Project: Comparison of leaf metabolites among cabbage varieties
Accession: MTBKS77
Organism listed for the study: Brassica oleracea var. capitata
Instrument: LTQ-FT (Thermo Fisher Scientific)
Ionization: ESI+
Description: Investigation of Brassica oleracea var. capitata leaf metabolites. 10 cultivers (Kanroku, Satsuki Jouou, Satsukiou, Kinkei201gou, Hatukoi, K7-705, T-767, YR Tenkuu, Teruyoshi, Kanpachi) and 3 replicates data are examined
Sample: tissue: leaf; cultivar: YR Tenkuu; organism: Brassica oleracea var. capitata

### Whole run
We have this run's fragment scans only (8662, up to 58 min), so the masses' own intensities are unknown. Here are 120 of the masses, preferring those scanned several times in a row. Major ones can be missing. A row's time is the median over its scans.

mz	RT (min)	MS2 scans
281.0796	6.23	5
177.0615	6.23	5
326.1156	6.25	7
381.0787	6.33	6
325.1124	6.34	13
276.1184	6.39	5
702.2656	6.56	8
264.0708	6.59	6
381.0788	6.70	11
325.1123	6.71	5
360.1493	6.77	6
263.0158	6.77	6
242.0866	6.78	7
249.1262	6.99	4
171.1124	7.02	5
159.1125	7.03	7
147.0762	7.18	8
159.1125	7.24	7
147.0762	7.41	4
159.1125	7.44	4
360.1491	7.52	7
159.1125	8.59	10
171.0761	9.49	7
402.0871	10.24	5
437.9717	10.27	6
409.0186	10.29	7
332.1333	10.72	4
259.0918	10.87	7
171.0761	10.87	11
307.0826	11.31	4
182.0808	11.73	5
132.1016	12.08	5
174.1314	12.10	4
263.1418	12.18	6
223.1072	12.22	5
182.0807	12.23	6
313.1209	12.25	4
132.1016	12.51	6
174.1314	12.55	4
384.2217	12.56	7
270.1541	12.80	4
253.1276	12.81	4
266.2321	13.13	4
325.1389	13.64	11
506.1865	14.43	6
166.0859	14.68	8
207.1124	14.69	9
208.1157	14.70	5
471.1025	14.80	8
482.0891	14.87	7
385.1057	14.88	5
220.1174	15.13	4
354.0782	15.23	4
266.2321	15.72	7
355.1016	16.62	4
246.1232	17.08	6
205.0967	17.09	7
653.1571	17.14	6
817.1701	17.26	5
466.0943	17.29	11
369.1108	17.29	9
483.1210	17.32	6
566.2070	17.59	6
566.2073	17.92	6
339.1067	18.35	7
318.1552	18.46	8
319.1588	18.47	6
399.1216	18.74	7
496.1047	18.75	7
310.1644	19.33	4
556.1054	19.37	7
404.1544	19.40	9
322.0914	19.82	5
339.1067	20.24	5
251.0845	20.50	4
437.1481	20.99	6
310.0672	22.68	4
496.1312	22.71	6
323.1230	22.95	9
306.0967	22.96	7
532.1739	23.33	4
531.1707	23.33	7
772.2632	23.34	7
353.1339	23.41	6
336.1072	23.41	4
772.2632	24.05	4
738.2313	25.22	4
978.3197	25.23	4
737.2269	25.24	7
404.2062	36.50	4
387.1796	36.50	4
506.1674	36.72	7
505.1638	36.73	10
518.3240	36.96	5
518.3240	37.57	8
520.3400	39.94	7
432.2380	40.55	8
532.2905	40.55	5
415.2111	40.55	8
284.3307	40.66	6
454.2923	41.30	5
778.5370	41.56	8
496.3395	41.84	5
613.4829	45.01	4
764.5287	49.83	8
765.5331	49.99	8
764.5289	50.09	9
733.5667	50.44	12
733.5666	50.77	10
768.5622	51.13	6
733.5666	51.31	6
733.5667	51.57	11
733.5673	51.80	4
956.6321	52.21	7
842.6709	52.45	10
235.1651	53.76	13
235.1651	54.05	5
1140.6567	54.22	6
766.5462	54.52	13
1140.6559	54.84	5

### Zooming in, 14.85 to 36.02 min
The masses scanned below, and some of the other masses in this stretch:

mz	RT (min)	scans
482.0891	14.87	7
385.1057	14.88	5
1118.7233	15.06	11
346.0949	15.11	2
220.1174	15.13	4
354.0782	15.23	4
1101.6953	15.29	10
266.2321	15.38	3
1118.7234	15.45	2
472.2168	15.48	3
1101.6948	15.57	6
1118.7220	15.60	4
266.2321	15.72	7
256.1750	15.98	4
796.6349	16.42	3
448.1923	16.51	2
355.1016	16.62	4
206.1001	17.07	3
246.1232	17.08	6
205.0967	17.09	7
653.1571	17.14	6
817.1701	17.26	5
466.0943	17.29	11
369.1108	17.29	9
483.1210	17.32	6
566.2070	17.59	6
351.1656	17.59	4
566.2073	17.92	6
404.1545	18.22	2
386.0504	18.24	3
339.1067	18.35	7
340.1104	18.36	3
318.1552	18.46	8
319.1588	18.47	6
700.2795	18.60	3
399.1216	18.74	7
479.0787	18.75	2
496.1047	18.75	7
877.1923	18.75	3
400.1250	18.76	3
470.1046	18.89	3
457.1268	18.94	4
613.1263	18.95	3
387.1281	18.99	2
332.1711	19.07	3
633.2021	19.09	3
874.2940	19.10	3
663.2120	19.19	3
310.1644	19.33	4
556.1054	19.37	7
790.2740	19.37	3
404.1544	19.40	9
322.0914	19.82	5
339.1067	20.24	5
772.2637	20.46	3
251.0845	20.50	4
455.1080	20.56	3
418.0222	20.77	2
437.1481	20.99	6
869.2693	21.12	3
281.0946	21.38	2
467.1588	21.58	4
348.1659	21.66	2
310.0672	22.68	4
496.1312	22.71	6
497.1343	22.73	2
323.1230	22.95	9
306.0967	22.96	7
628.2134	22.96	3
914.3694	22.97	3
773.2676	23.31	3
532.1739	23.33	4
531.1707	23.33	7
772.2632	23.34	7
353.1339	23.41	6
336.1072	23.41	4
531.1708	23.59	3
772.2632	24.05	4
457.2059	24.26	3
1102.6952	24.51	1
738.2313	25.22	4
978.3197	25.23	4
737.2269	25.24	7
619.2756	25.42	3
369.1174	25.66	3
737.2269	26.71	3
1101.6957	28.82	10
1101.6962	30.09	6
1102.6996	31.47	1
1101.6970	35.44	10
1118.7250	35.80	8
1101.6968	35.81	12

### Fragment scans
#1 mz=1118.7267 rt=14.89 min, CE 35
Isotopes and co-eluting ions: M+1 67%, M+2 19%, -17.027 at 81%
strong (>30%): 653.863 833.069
Ion formula probably C60H96N9O11+. Another ion of the same compound would help confirm this. Some main peaks are unassigned, so the spectrum may be mixed.

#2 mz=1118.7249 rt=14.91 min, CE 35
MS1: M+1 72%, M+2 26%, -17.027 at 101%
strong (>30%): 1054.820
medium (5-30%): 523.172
Ion formula probably C60H96N9O11+. Another ion of the same compound would help confirm this. Some main peaks are unassigned, so the spectrum may be mixed.

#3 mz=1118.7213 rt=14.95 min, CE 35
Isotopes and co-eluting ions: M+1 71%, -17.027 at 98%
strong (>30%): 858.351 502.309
Ion formula probably C60H96N9O11+. Another ion of the same compound would help confirm this. Some main peaks are unassigned, so the spectrum may be mixed.

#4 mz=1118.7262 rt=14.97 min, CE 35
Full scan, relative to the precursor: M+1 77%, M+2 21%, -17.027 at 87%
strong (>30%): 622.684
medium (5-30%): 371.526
Ion formula probably C60H96N9O11+. Another ion of the same compound would help confirm this.

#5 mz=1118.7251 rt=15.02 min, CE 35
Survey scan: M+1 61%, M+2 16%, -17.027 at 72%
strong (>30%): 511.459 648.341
Ion formula probably C60H96N9O11+. Another ion of the same compound would help confirm this. Estimated probability 0.73.

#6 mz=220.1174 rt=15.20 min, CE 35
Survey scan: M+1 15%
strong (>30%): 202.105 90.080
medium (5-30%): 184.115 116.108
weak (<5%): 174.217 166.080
Ion formula C9H18NO5+; adduct and structure open. A better scan would help confirm this.

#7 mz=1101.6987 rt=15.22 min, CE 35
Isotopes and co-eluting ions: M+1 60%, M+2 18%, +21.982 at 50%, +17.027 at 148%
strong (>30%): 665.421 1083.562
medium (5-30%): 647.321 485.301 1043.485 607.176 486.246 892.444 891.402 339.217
Tentatively Aureobasidin A, CCC(C)C1NC(=O)C2CCCN2C(=O)C(Cc2ccccc2)N(C)C(=O)C(Cc2ccccc2)NC(=O)C(C(C)C)N(C)C(=O)C(C(C)CC)OC(=O)C(C(C)(C)O)N(C)C(=O)C(CC(C)C)NC(=O)C(C(C)C)N(C)C1=O or a related isomer (C60H92N8O11, [M+H]+). Estimated probability 0.53. Class: Peptidomimetics. A better scan would help confirm this.

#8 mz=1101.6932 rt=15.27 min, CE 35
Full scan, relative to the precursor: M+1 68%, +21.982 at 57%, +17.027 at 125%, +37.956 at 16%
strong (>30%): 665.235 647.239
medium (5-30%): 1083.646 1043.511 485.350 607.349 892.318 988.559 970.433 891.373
Tentatively Aureobasidin A, CCC(C)C1NC(=O)C2CCCN2C(=O)C(Cc2ccccc2)N(C)C(=O)C(Cc2ccccc2)NC(=O)C(C(C)C)N(C)C(=O)C(C(C)CC)OC(=O)C(C(C)(C)O)N(C)C(=O)C(CC(C)C)NC(=O)C(C(C)C)N(C)C1=O or a related isomer (C60H92N8O11, [M+H]+). A better scan would help confirm this. Estimated probability 0.52.

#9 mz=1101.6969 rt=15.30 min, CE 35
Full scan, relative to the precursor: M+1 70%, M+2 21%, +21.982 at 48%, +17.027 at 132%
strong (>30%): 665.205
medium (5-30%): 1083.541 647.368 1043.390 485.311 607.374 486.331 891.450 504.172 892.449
Tentatively Aureobasidin A, CCC(C)C1NC(=O)C2CCCN2C(=O)C(Cc2ccccc2)N(C)C(=O)C(Cc2ccccc2)NC(=O)C(C(C)C)N(C)C(=O)C(C(C)CC)OC(=O)C(C(C)(C)O)N(C)C(=O)C(CC(C)C)NC(=O)C(C(C)C)N(C)C1=O or a related isomer (C60H92N8O11, [M+H]+). Estimated probability 0.56.

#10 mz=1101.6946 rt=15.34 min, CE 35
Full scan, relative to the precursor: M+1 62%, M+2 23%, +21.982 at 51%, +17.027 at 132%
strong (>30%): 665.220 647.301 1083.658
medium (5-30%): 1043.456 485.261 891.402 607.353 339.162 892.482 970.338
Tentatively Aureobasidin A, CCC(C)C1NC(=O)C2CCCN2C(=O)C(Cc2ccccc2)N(C)C(=O)C(Cc2ccccc2)NC(=O)C(C(C)C)N(C)C(=O)C(C(C)CC)OC(=O)C(C(C)(C)O)N(C)C(=O)C(CC(C)C)NC(=O)C(C(C)C)N(C)C1=O or a related isomer (C60H92N8O11, [M+H]+). A better scan would help confirm this. Estimated probability 0.52.

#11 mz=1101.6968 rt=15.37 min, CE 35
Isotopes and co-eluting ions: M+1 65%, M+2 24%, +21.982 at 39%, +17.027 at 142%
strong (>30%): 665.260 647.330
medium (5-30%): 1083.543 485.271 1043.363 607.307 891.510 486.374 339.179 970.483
Tentatively Aureobasidin A, CCC(C)C1NC(=O)C2CCCN2C(=O)C(Cc2ccccc2)N(C)C(=O)C(Cc2ccccc2)NC(=O)C(C(C)C)N(C)C(=O)C(C(C)CC)OC(=O)C(C(C)(C)O)N(C)C(=O)C(CC(C)C)NC(=O)C(C(C)C)N(C)C1=O or a related isomer (C60H92N8O11, [M+H]+). Estimated probability 0.53. Class: Peptidomimetics. A better scan would help confirm this.

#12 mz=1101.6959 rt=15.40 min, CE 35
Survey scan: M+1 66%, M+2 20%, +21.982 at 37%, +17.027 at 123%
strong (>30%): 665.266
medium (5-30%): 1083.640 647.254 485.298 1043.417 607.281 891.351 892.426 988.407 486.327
Tentatively Aureobasidin A, CCC(C)C1NC(=O)C2CCCN2C(=O)C(Cc2ccccc2)N(C)C(=O)C(Cc2ccccc2)NC(=O)C(C(C)C)N(C)C(=O)C(C(C)CC)OC(=O)C(C(C)(C)O)N(C)C(=O)C(CC(C)C)NC(=O)C(C(C)C)N(C)C1=O or a related isomer (C60H92N8O11, [M+H]+). Estimated probability 0.56.

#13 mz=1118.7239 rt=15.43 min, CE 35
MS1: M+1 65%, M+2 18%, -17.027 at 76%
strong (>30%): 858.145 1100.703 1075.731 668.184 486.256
Ion formula probably C60H96N9O11+. Another ion of the same compound would help confirm this. Some main peaks are unassigned, so the spectrum may be mixed.

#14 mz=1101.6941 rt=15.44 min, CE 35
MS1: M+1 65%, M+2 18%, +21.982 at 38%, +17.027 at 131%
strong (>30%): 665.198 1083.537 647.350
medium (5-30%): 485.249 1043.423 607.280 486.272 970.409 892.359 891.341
Tentatively Aureobasidin A, CCC(C)C1NC(=O)C2CCCN2C(=O)C(Cc2ccccc2)N(C)C(=O)C(Cc2ccccc2)NC(=O)C(C(C)C)N(C)C(=O)C(C(C)CC)OC(=O)C(C(C)(C)O)N(C)C(=O)C(CC(C)C)NC(=O)C(C(C)C)N(C)C1=O or a related isomer (C60H92N8O11, [M+H]+). Estimated probability 0.53. Class: Peptidomimetics. A better scan would help confirm this.

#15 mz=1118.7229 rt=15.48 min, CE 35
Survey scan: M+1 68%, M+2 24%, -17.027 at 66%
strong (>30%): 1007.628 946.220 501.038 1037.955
Ion formula probably C60H96N9O11+. Another ion of the same compound would help confirm this. Estimated probability 0.71.

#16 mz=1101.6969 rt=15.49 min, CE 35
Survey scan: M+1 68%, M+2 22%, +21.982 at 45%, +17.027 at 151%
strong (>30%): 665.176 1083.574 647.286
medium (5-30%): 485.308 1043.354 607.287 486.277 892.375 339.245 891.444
Ion formula probably C60H93N8O11+. Some main peaks are unassigned, so the spectrum may be mixed.

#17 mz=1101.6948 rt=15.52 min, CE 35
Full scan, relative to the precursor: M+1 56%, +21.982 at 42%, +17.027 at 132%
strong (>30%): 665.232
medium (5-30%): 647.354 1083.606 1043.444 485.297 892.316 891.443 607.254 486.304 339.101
Tentatively Aureobasidin A, CCC(C)C1NC(=O)C2CCCN2C(=O)C(Cc2ccccc2)N(C)C(=O)C(Cc2ccccc2)NC(=O)C(C(C)C)N(C)C(=O)C(C(C)CC)OC(=O)C(C(C)(C)O)N(C)C(=O)C(CC(C)C)NC(=O)C(C(C)C)N(C)C1=O or a related isomer (C60H92N8O11, [M+H]+). Estimated probability 0.52. Class: Peptidomimetics. A better scan would help confirm this.

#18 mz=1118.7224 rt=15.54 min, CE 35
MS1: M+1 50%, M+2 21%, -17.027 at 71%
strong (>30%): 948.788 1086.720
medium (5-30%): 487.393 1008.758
Ion formula probably C60H96N9O11+. Another ion of the same compound would help confirm this. Some main peaks are unassigned, so the spectrum may be mixed.

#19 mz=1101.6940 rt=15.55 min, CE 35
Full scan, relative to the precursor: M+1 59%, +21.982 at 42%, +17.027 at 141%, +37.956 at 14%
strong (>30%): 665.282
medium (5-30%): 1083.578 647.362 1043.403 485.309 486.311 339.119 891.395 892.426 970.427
Tentatively Aureobasidin A, CCC(C)C1NC(=O)C2CCCN2C(=O)C(Cc2ccccc2)N(C)C(=O)C(Cc2ccccc2)NC(=O)C(C(C)C)N(C)C(=O)C(C(C)CC)OC(=O)C(C(C)(C)O)N(C)C(=O)C(CC(C)C)NC(=O)C(C(C)C)N(C)C1=O or a related isomer (C60H92N8O11, [M+H]+). Estimated probability 0.56.

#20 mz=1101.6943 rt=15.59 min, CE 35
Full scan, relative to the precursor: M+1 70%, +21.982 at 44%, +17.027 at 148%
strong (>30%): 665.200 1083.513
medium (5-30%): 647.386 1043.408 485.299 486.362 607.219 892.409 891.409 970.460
Tentatively Aureobasidin A, CCC(C)C1NC(=O)C2CCCN2C(=O)C(Cc2ccccc2)N(C)C(=O)C(Cc2ccccc2)NC(=O)C(C(C)C)N(C)C(=O)C(C(C)CC)OC(=O)C(C(C)(C)O)N(C)C(=O)C(CC(C)C)NC(=O)C(C(C)C)N(C)C1=O or a related isomer (C60H92N8O11, [M+H]+). Estimated probability 0.52. Class: Peptidomimetics. A better scan would help confirm this.

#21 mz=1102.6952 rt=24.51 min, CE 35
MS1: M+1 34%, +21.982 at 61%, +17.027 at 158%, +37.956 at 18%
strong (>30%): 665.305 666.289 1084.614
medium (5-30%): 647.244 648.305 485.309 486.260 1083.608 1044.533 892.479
Tentatively Aureobasidin A, CCC(C)C1NC(=O)C2CCCN2C(=O)C(Cc2ccccc2)N(C)C(=O)C(Cc2ccccc2)NC(=O)C(C(C)C)N(C)C(=O)C(C(C)CC)OC(=O)C(C(C)(C)O)N(C)C(=O)C(CC(C)C)NC(=O)C(C(C)C)N(C)C1=O or a related isomer (C60H92N8O11, [M+H]+). Estimated probability 0.52. Class: Peptidomimetics. The selected precursor is its M+1 isotope peak.

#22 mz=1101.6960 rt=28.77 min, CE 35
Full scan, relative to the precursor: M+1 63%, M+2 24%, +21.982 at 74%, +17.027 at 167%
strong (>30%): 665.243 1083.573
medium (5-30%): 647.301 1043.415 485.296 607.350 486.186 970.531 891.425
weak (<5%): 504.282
Tentatively Aureobasidin A, CCC(C)C1NC(=O)C2CCCN2C(=O)C(Cc2ccccc2)N(C)C(=O)C(Cc2ccccc2)NC(=O)C(C(C)C)N(C)C(=O)C(C(C)CC)OC(=O)C(C(C)(C)O)N(C)C(=O)C(CC(C)C)NC(=O)C(C(C)C)N(C)C1=O or a related isomer (C60H92N8O11, [M+H]+). Estimated probability 0.56.

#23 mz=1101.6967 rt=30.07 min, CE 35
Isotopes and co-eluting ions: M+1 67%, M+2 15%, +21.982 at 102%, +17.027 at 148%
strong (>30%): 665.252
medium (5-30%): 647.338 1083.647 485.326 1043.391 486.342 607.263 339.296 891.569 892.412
Tentatively Aureobasidin A, CCC(C)C1NC(=O)C2CCCN2C(=O)C(Cc2ccccc2)N(C)C(=O)C(Cc2ccccc2)NC(=O)C(C(C)C)N(C)C(=O)C(C(C)CC)OC(=O)C(C(C)(C)O)N(C)C(=O)C(CC(C)C)NC(=O)C(C(C)C)N(C)C1=O or a related isomer (C60H92N8O11, [M+H]+). A better scan would help confirm this. Estimated probability 0.52.

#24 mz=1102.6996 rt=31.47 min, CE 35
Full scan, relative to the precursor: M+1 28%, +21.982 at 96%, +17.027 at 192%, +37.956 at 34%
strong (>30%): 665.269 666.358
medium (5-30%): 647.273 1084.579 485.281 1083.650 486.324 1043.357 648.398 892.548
Tentatively Aureobasidin A, CCC(C)C1NC(=O)C2CCCN2C(=O)C(Cc2ccccc2)N(C)C(=O)C(Cc2ccccc2)NC(=O)C(C(C)C)N(C)C(=O)C(C(C)CC)OC(=O)C(C(C)(C)O)N(C)C(=O)C(CC(C)C)NC(=O)C(C(C)C)N(C)C1=O or a related isomer (C60H92N8O11, [M+H]+). The selected precursor is its M+1 isotope peak. Estimated probability 0.52.

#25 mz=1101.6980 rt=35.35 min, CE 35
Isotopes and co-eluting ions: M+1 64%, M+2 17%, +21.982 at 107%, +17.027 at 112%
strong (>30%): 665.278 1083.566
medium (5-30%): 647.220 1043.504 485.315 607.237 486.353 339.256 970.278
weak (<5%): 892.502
Tentatively Aureobasidin A, CCC(C)C1NC(=O)C2CCCN2C(=O)C(Cc2ccccc2)N(C)C(=O)C(Cc2ccccc2)NC(=O)C(C(C)C)N(C)C(=O)C(C(C)CC)OC(=O)C(C(C)(C)O)N(C)C(=O)C(CC(C)C)NC(=O)C(C(C)C)N(C)C1=O or a related isomer (C60H92N8O11, [M+H]+). Estimated probability 0.56.

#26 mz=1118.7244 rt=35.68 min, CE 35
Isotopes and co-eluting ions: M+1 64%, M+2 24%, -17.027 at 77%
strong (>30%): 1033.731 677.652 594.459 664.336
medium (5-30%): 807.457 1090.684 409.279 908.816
Ion formula probably C60H96N9O11+. Another ion of the same compound would help confirm this. Estimated probability 0.73.

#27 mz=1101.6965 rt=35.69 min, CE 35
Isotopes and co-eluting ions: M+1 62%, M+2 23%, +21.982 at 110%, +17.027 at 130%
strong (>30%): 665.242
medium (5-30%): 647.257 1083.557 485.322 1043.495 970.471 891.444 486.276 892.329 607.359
Tentatively Aureobasidin A, CCC(C)C1NC(=O)C2CCCN2C(=O)C(Cc2ccccc2)N(C)C(=O)C(Cc2ccccc2)NC(=O)C(C(C)C)N(C)C(=O)C(C(C)CC)OC(=O)C(C(C)(C)O)N(C)C(=O)C(CC(C)C)NC(=O)C(C(C)C)N(C)C1=O or a related isomer (C60H92N8O11, [M+H]+). Estimated probability 0.56.

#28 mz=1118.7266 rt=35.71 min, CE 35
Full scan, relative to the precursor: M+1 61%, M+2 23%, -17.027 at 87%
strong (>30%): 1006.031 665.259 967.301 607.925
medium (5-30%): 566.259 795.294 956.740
Ion formula C60H96N9O11+; adduct and structure open. Another ion of the same compound would help confirm this. Some main peaks are unassigned, so the spectrum may be mixed.

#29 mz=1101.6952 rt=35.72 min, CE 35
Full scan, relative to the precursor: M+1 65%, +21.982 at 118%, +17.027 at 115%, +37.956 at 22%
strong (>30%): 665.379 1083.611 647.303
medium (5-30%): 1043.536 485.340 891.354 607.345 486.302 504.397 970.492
Tentatively Aureobasidin A, CCC(C)C1NC(=O)C2CCCN2C(=O)C(Cc2ccccc2)N(C)C(=O)C(Cc2ccccc2)NC(=O)C(C(C)C)N(C)C(=O)C(C(C)CC)OC(=O)C(C(C)(C)O)N(C)C(=O)C(CC(C)C)NC(=O)C(C(C)C)N(C)C1=O or a related isomer (C60H92N8O11, [M+H]+). Estimated probability 0.56.

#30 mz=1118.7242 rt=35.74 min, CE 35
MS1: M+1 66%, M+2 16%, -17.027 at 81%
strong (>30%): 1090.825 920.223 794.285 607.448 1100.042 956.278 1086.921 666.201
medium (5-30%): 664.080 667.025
Ion formula probably C60H96N9O11+. Another ion of the same compound would help confirm this. Some main peaks are unassigned, so the spectrum may be mixed.

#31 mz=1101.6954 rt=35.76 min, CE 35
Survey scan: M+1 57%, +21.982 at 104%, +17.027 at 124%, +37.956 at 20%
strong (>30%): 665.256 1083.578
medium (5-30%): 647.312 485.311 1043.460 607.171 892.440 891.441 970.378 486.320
Tentatively Aureobasidin A, CCC(C)C1NC(=O)C2CCCN2C(=O)C(Cc2ccccc2)N(C)C(=O)C(Cc2ccccc2)NC(=O)C(C(C)C)N(C)C(=O)C(C(C)CC)OC(=O)C(C(C)(C)O)N(C)C(=O)C(CC(C)C)NC(=O)C(C(C)C)N(C)C1=O or a related isomer (C60H92N8O11, [M+H]+). Estimated probability 0.56.

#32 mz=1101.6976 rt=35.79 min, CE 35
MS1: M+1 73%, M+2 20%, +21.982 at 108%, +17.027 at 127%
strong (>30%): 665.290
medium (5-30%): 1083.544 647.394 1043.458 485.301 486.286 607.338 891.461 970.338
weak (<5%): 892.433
Tentatively Aureobasidin A, CCC(C)C1NC(=O)C2CCCN2C(=O)C(Cc2ccccc2)N(C)C(=O)C(Cc2ccccc2)NC(=O)C(C(C)C)N(C)C(=O)C(C(C)CC)OC(=O)C(C(C)(C)O)N(C)C(=O)C(CC(C)C)NC(=O)C(C(C)C)N(C)C1=O or a related isomer (C60H92N8O11, [M+H]+). A better scan would help confirm this. Estimated probability 0.52.

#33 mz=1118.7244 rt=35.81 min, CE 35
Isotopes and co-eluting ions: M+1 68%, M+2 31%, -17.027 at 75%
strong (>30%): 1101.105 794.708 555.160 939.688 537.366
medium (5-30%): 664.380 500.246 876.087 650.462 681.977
Ion formula probably C60H96N9O11+. Another ion of the same compound would help confirm this. Some main peaks are unassigned, so the spectrum may be mixed.

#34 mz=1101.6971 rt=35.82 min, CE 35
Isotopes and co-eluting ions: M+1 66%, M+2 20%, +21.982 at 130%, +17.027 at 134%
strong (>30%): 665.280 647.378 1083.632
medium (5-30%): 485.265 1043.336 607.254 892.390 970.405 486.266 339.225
Tentatively Aureobasidin A, CCC(C)C1NC(=O)C2CCCN2C(=O)C(Cc2ccccc2)N(C)C(=O)C(Cc2ccccc2)NC(=O)C(C(C)C)N(C)C(=O)C(C(C)CC)OC(=O)C(C(C)(C)O)N(C)C(=O)C(CC(C)C)NC(=O)C(C(C)C)N(C)C1=O or a related isomer (C60H92N8O11, [M+H]+). Estimated probability 0.56.

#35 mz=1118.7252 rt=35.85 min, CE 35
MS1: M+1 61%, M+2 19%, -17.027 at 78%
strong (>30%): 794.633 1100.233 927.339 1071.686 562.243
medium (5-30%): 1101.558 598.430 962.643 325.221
Ion formula probably C60H96N9O11+. Another ion of the same compound would help confirm this. Some main peaks are unassigned, so the spectrum may be mixed.

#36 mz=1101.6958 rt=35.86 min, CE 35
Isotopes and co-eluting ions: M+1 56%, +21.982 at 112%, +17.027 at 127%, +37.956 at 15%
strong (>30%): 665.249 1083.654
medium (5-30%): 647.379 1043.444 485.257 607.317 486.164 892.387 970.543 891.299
Tentatively Aureobasidin A, CCC(C)C1NC(=O)C2CCCN2C(=O)C(Cc2ccccc2)N(C)C(=O)C(Cc2ccccc2)NC(=O)C(C(C)C)N(C)C(=O)C(C(C)CC)OC(=O)C(C(C)(C)O)N(C)C(=O)C(CC(C)C)NC(=O)C(C(C)C)N(C)C1=O or a related isomer (C60H92N8O11, [M+H]+). Estimated probability 0.52. Class: Peptidomimetics. A better scan would help confirm this.

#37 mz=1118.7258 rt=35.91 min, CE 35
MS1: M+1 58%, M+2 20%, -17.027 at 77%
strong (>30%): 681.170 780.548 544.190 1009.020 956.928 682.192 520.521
Ion formula probably C60H96N9O11+. Another ion of the same compound would help confirm this. Some main peaks are unassigned, so the spectrum may be mixed.

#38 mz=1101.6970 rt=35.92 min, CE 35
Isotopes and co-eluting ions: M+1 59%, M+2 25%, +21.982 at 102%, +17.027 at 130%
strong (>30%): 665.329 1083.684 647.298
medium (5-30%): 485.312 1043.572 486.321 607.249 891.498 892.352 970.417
Precursor loses H2O to 1083.684. Tentatively Aureobasidin A, CCC(C)C1NC(=O)C2CCCN2C(=O)C(Cc2ccccc2)N(C)C(=O)C(Cc2ccccc2)NC(=O)C(C(C)C)N(C)C(=O)C(C(C)CC)OC(=O)C(C(C)(C)O)N(C)C(=O)C(CC(C)C)NC(=O)C(C(C)C)N(C)C1=O or a related isomer (C60H92N8O11, [M+H]+). A better scan would help confirm this. Estimated probability 0.52.

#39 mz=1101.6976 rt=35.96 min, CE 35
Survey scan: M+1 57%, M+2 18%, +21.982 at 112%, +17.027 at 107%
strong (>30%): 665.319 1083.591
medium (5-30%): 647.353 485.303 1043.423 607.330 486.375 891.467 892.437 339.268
Tentatively Aureobasidin A, CCC(C)C1NC(=O)C2CCCN2C(=O)C(Cc2ccccc2)N(C)C(=O)C(Cc2ccccc2)NC(=O)C(C(C)C)N(C)C(=O)C(C(C)CC)OC(=O)C(C(C)(C)O)N(C)C(=O)C(CC(C)C)NC(=O)C(C(C)C)N(C)C1=O or a related isomer (C60H92N8O11, [M+H]+). A better scan would help confirm this. Estimated probability 0.52.

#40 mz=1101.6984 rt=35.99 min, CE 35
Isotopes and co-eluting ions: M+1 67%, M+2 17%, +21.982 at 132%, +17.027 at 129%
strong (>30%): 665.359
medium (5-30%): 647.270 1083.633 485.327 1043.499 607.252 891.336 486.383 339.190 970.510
Tentatively Aureobasidin A, CCC(C)C1NC(=O)C2CCCN2C(=O)C(Cc2ccccc2)N(C)C(=O)C(Cc2ccccc2)NC(=O)C(C(C)C)N(C)C(=O)C(C(C)CC)OC(=O)C(C(C)(C)O)N(C)C(=O)C(CC(C)C)NC(=O)C(C(C)C)N(C)C1=O or a related isomer (C60H92N8O11, [M+H]+). A better scan would help confirm this. Estimated probability 0.52.

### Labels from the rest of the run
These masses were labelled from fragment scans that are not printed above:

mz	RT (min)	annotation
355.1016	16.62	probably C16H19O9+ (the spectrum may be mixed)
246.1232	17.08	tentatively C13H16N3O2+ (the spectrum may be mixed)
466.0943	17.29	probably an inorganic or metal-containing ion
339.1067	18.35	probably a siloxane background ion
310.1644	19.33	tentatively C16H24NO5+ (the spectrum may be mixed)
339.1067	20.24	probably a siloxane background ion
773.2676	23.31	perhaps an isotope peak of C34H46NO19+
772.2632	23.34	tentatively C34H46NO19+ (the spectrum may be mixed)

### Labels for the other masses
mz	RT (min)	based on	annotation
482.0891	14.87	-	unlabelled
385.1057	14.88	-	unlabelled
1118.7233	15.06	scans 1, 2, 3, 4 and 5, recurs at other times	tentatively C60H96N9O11+ (the spectrum may be mixed) (perhaps background, or a peak's tail)
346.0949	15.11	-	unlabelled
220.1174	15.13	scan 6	probably C9H18NO5+
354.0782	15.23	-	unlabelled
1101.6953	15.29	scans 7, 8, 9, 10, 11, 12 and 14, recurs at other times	tentatively Aureobasidin A or an isomer, C60H92N8O11 [M+H]+ (perhaps background, or a peak's tail)
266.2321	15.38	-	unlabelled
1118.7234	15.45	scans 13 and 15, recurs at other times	tentatively C60H96N9O11+ (the spectrum may be mixed) (perhaps background, or a peak's tail)
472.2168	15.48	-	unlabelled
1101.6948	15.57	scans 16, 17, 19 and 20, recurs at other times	tentatively Aureobasidin A or an isomer, C60H92N8O11 [M+H]+ (perhaps background, or a peak's tail)
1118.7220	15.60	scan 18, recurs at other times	tentatively C60H96N9O11+ (the spectrum may be mixed) (perhaps background, or a peak's tail)
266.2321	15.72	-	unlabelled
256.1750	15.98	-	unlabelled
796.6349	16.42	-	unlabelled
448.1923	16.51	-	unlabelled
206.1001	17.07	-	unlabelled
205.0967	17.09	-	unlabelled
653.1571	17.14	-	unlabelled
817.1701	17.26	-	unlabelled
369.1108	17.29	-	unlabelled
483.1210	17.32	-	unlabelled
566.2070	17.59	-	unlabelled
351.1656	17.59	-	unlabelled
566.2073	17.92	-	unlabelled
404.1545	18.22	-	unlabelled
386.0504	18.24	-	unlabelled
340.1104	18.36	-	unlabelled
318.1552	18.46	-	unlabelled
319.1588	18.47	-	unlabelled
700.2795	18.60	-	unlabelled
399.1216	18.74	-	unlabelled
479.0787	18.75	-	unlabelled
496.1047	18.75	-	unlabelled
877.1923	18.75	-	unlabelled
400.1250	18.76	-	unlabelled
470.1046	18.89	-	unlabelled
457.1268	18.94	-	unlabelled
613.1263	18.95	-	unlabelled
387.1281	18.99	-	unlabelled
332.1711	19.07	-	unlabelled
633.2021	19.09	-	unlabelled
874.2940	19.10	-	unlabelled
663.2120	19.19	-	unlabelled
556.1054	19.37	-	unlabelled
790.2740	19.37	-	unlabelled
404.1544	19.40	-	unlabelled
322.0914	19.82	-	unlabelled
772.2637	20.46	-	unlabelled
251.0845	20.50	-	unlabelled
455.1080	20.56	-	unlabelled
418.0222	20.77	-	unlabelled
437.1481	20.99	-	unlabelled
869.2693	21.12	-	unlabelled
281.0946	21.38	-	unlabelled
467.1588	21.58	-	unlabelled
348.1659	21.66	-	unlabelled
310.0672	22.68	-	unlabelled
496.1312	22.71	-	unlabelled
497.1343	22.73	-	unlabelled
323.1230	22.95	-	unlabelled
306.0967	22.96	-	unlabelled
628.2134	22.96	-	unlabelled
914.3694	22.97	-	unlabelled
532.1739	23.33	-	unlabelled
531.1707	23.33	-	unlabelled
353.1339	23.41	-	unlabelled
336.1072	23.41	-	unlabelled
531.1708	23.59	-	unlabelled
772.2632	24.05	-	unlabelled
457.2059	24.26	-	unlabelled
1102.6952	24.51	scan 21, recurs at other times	perhaps an isotope peak of C60H93N8O11+ (perhaps background, or a peak's tail)
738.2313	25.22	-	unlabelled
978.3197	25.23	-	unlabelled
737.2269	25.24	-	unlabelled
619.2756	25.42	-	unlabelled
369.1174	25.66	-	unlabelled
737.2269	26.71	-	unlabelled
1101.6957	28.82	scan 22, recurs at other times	tentatively Aureobasidin A or an isomer, C60H92N8O11 [M+H]+ (perhaps background, or a peak's tail)
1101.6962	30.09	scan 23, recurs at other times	tentatively Aureobasidin A or an isomer, C60H92N8O11 [M+H]+ (perhaps background, or a peak's tail)
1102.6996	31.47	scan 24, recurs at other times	perhaps an isotope peak of C60H93N8O11+ (perhaps background, or a peak's tail)
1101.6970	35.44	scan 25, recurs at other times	tentatively Aureobasidin A or an isomer, C60H92N8O11 [M+H]+ (perhaps background, or a peak's tail)
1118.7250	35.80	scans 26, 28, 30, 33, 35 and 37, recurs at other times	tentatively C60H96N9O11+ (perhaps background, or a peak's tail)
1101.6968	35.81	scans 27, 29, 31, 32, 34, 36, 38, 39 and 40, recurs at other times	tentatively Aureobasidin A or an isomer, C60H92N8O11 [M+H]+ (perhaps background, or a peak's tail)